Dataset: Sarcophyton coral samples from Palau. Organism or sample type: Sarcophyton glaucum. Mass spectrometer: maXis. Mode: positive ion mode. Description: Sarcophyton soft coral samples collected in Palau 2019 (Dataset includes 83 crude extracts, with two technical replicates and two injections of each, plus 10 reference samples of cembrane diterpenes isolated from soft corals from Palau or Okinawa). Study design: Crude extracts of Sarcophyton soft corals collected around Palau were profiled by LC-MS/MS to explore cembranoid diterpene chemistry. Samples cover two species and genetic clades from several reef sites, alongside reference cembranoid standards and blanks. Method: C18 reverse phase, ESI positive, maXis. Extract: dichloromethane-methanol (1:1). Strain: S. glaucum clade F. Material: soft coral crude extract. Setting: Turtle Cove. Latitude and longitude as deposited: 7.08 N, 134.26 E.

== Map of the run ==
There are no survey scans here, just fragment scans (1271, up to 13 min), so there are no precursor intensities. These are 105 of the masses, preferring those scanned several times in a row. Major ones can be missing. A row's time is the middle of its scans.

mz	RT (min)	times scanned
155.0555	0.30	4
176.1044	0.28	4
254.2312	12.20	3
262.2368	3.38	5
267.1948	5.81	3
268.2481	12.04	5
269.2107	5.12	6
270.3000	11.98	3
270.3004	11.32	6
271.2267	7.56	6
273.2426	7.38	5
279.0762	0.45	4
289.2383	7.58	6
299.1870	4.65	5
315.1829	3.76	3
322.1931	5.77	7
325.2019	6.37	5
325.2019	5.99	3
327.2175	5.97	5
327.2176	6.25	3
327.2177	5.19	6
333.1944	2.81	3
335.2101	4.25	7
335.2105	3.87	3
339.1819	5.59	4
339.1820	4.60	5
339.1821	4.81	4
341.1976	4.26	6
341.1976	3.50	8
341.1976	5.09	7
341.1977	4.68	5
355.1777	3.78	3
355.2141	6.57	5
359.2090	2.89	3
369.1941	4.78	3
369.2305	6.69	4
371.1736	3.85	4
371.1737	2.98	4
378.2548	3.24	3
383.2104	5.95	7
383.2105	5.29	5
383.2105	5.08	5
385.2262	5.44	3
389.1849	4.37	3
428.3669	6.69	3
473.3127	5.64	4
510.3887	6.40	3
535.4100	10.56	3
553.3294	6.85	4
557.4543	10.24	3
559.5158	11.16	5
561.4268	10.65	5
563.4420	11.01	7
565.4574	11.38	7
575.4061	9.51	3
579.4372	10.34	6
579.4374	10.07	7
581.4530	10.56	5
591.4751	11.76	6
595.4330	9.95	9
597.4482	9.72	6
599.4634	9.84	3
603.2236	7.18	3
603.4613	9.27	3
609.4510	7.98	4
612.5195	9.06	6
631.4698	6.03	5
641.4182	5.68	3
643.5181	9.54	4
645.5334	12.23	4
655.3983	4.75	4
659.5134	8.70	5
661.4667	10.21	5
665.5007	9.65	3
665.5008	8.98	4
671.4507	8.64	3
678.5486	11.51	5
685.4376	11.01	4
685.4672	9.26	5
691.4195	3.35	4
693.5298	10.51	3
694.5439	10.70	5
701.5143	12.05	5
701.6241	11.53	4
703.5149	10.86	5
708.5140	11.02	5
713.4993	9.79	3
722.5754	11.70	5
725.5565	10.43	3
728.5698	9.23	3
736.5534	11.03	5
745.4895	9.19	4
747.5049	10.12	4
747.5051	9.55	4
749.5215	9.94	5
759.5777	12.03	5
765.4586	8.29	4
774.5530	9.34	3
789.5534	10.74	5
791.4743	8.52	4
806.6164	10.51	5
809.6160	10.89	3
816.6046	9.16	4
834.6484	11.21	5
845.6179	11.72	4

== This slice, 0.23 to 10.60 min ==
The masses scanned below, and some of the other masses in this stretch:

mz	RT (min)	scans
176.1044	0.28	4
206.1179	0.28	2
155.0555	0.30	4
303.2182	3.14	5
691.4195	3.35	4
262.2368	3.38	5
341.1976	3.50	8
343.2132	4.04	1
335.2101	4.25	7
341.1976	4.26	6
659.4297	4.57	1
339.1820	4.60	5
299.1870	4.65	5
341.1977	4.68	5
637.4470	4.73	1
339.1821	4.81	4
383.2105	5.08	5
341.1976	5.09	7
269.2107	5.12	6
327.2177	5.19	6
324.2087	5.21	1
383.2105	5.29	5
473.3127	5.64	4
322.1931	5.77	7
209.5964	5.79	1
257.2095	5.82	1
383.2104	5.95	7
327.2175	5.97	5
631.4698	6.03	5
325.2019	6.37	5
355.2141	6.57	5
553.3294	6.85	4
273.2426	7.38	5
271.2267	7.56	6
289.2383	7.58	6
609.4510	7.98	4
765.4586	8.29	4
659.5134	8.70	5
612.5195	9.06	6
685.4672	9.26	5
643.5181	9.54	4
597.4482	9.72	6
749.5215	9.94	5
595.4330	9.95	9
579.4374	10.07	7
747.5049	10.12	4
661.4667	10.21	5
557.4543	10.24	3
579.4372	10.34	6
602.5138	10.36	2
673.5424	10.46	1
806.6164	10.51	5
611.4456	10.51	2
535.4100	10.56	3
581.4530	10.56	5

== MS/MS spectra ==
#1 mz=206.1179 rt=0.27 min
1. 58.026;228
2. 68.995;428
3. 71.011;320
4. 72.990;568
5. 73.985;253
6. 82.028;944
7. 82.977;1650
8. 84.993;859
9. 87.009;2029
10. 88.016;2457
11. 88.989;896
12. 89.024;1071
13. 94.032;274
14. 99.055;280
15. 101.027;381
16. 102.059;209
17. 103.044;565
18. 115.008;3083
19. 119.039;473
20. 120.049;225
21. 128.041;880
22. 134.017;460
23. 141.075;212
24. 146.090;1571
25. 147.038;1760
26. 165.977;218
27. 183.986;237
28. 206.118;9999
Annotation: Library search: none. No formula scored well. By mass alone: 82.028 C4H4NO+.

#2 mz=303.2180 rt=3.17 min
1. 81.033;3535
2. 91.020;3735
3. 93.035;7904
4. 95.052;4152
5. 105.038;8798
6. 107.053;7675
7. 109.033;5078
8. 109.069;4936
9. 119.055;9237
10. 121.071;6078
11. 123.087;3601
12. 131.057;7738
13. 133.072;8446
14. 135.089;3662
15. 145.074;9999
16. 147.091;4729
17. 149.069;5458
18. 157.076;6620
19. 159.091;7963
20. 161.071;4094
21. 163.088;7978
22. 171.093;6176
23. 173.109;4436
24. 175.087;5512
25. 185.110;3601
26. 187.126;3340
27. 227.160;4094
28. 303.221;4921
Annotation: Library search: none. No formula scored well. By mass alone: 159.091 C10H11N2+, 157.076 C10H9N2+, 81.033 C5H5O+. Often a marker: 159.091 (tryptophan immonium); isomers are possible.

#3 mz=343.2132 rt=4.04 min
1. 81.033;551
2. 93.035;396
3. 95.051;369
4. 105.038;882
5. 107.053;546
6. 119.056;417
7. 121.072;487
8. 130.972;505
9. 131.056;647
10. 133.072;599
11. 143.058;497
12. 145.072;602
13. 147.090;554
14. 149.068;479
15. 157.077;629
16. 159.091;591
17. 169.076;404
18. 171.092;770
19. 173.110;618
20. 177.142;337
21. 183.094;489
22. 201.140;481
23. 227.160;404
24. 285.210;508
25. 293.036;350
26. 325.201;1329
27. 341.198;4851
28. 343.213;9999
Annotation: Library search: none. Formula candidates: C19H27N4O2+, score 0.41. Losses from the precursor: H2O to 325.201. By mass alone: 171.092 C11H11N2+, 169.076 C11H9N2+, 159.091 C10H11N2+.

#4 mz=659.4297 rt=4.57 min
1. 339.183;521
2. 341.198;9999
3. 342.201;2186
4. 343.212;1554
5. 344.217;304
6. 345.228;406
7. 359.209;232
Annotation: Ion formula probably C40H60NaO6+. This ion alone may not settle the call.

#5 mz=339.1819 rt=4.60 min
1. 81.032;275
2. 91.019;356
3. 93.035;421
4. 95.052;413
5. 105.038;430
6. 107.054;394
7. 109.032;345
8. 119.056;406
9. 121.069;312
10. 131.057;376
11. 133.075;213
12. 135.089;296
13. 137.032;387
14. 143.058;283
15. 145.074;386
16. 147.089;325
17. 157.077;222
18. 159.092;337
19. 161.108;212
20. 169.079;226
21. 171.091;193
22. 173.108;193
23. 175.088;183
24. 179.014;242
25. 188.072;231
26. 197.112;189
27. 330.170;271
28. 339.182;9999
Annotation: Ion formula probably C18H27O6+. May be an in-source fragment.

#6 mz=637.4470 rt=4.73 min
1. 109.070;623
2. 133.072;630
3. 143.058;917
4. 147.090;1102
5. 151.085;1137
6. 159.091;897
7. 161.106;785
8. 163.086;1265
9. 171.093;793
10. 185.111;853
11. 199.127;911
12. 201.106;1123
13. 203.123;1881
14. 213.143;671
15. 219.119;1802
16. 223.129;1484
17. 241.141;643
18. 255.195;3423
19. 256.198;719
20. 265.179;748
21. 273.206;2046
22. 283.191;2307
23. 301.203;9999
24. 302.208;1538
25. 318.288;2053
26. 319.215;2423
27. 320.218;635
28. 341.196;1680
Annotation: Ion formula probably C40H61O6+.

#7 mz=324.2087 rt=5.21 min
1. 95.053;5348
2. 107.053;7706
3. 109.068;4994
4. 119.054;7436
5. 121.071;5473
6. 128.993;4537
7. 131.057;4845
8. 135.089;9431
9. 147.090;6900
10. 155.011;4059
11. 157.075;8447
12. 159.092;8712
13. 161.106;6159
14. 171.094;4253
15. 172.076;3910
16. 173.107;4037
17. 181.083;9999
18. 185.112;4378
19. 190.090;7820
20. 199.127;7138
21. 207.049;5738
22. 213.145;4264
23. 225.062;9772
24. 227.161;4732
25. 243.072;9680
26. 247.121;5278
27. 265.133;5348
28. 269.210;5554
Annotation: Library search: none. No formula scored well. By mass alone: 173.107 C11H13N2+, 159.092 C10H11N2+. Often a marker: 159.092 (tryptophan immonium); isomers are possible.

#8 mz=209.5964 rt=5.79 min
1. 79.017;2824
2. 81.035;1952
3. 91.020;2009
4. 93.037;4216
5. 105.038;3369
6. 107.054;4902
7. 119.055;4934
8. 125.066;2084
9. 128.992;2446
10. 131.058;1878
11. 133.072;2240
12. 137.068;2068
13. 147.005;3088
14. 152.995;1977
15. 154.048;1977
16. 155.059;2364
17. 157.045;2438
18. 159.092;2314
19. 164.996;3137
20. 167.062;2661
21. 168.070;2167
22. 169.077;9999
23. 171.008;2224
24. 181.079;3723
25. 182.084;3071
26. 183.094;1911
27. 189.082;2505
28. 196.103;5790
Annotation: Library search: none. No formula scored well.

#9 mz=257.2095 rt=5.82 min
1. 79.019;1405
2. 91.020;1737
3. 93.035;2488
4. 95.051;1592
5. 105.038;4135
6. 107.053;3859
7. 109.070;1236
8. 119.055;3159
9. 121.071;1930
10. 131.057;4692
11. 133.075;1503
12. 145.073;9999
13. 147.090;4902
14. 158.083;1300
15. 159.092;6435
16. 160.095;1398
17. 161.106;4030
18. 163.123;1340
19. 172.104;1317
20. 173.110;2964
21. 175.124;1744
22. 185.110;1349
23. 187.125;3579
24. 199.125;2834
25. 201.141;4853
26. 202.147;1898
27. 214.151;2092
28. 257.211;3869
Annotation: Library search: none. No formula scored well.

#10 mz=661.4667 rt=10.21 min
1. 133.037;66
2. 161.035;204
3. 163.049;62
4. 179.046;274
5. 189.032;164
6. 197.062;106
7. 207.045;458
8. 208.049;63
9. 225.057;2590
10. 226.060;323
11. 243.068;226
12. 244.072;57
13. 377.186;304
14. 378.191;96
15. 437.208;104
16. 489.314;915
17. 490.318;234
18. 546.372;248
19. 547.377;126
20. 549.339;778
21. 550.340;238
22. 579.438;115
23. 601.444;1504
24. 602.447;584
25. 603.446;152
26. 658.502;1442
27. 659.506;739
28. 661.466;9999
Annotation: Ion formula probably C37H66NaO8+.

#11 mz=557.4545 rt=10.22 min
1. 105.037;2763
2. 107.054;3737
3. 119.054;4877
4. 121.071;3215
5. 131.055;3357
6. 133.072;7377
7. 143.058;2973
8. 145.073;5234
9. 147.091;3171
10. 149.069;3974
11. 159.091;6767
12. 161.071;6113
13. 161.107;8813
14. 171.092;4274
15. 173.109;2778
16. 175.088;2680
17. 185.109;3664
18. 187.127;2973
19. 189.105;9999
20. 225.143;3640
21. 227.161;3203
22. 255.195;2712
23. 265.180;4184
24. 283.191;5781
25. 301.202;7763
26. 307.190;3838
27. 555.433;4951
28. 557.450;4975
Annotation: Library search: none. No formula scored well. By mass alone: 171.092 C11H11N2+, 159.091 C10H11N2+. Often a marker: 159.091 (tryptophan immonium); isomers are possible.

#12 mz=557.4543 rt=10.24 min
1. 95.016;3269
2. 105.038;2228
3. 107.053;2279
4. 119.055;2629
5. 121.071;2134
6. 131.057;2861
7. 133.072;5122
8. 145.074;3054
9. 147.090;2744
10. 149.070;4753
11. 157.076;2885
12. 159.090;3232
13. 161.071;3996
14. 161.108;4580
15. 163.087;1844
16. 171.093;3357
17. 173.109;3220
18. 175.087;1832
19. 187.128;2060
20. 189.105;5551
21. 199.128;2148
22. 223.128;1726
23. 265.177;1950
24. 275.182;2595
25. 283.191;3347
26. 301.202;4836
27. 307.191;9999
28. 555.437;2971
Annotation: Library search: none. No formula scored well. By mass alone: 161.108 C10H13N2+, 157.076 C10H9N2+.

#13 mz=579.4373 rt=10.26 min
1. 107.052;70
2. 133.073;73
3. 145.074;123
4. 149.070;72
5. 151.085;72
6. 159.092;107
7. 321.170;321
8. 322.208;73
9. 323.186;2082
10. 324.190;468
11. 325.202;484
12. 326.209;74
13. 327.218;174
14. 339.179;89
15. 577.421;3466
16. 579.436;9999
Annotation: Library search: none. Formula candidates: C33H59N2O6+, score 0.47.

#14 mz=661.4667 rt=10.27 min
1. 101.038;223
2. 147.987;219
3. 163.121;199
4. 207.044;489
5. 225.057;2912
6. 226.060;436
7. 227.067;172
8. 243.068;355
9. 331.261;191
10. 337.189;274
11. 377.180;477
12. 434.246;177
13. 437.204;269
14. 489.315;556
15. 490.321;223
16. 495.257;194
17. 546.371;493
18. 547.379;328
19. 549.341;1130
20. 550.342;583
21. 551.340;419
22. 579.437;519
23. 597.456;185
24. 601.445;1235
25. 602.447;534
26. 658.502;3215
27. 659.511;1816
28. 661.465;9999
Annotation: Ion formula probably C37H66NaO8+.

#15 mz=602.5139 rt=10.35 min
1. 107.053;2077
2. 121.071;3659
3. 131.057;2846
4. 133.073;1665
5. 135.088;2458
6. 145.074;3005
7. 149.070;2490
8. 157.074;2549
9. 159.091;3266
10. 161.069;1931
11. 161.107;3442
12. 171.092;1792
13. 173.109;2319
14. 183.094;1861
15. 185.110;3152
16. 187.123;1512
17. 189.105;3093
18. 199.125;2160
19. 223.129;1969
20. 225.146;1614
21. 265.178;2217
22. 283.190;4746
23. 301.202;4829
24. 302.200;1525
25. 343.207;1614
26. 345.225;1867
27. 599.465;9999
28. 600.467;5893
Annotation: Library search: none. No formula scored well. By mass alone: 171.092 C11H11N2+, 161.107 C10H13N2+, 159.091 C10H11N2+. Often a marker: 159.091 (tryptophan immonium); isomers are possible.

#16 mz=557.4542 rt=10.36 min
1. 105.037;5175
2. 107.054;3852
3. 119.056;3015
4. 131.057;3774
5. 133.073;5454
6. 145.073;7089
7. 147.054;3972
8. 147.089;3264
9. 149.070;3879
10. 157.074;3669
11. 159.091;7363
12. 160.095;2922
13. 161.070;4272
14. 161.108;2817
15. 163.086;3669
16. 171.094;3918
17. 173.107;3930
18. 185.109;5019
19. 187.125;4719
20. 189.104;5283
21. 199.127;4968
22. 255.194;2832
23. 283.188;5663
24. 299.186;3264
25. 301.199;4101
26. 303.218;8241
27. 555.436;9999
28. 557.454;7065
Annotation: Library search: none. No formula scored well. By mass alone: 173.107 C11H13N2+, 159.091 C10H11N2+. Often a marker: 159.091 (tryptophan immonium); isomers are possible.

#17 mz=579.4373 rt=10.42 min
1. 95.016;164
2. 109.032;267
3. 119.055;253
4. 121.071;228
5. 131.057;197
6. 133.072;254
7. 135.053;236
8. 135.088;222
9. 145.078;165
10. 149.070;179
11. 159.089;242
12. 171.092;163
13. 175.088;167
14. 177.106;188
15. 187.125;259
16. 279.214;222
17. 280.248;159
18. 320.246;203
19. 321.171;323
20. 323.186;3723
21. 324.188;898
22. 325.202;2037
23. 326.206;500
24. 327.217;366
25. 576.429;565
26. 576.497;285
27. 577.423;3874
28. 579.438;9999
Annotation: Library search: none. Formula candidates: C33H59N2O6+, score 0.24.

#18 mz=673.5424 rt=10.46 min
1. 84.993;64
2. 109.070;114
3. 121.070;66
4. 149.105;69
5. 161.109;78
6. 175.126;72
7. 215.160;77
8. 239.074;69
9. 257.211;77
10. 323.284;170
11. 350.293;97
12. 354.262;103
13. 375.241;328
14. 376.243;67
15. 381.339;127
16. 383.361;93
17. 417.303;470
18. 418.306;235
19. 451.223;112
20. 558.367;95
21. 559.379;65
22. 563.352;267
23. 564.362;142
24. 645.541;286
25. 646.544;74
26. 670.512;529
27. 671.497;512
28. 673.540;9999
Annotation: Ion formula probably C42H73O6+.

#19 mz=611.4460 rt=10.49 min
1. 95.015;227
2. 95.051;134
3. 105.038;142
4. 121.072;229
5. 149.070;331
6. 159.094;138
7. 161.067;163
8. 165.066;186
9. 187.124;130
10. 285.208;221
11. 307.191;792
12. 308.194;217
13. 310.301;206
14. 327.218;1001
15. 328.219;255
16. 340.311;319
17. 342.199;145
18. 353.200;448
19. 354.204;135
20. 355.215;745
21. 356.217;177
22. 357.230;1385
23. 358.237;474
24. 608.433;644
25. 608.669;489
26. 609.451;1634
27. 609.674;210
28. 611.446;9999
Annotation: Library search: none. No formula scored well.

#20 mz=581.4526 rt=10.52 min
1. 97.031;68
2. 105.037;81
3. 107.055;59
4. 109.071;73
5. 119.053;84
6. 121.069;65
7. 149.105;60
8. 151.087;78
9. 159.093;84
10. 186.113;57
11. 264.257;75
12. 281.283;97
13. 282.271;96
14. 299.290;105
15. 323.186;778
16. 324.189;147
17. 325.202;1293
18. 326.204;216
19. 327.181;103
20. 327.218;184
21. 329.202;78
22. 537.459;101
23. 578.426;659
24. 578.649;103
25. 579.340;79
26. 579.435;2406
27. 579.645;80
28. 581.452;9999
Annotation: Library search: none. Formula candidates: C33H61N2O6+, score 0.18.

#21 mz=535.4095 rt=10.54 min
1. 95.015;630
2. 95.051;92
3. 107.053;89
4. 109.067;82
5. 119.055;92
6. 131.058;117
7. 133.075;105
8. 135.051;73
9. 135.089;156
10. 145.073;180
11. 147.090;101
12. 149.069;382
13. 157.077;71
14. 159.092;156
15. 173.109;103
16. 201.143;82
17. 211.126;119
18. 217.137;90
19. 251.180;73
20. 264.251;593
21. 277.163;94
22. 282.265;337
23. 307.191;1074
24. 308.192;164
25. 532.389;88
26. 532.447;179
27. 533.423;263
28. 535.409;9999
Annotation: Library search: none. No formula scored well. By mass alone: 159.092 C10H11N2+.

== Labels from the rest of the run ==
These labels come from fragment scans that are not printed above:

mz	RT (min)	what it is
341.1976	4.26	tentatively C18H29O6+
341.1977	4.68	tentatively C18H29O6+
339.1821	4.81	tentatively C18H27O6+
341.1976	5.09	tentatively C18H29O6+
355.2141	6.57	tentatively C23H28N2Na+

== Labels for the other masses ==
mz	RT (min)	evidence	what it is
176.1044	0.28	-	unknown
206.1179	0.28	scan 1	unknown
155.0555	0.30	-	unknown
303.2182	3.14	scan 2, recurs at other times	unknown (perhaps background, or a peak's tail)
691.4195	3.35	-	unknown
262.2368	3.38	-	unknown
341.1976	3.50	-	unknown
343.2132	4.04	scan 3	unknown
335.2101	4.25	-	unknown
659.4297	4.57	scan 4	tentatively C40H60NaO6+
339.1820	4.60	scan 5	tentatively C18H27O6+
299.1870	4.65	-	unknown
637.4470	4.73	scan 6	tentatively C40H61O6+
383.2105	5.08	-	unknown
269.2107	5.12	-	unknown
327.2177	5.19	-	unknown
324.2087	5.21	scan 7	unknown
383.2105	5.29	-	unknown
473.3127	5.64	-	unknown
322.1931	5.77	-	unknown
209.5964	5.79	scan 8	unknown
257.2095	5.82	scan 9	unknown
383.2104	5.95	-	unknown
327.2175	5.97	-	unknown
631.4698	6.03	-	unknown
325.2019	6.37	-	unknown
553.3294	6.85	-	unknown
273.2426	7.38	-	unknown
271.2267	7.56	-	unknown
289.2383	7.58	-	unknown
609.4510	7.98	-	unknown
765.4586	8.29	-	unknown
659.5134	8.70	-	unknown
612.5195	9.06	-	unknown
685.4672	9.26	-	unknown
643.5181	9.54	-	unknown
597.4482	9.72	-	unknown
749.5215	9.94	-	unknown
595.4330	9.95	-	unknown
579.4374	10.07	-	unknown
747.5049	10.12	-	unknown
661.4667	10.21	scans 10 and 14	tentatively C37H66NaO8+
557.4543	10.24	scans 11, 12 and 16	unknown
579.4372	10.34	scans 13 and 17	unknown
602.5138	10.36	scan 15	unknown
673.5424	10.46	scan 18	tentatively C42H73O6+
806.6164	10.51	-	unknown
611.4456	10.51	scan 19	unknown
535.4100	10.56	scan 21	unknown
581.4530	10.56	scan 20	unknown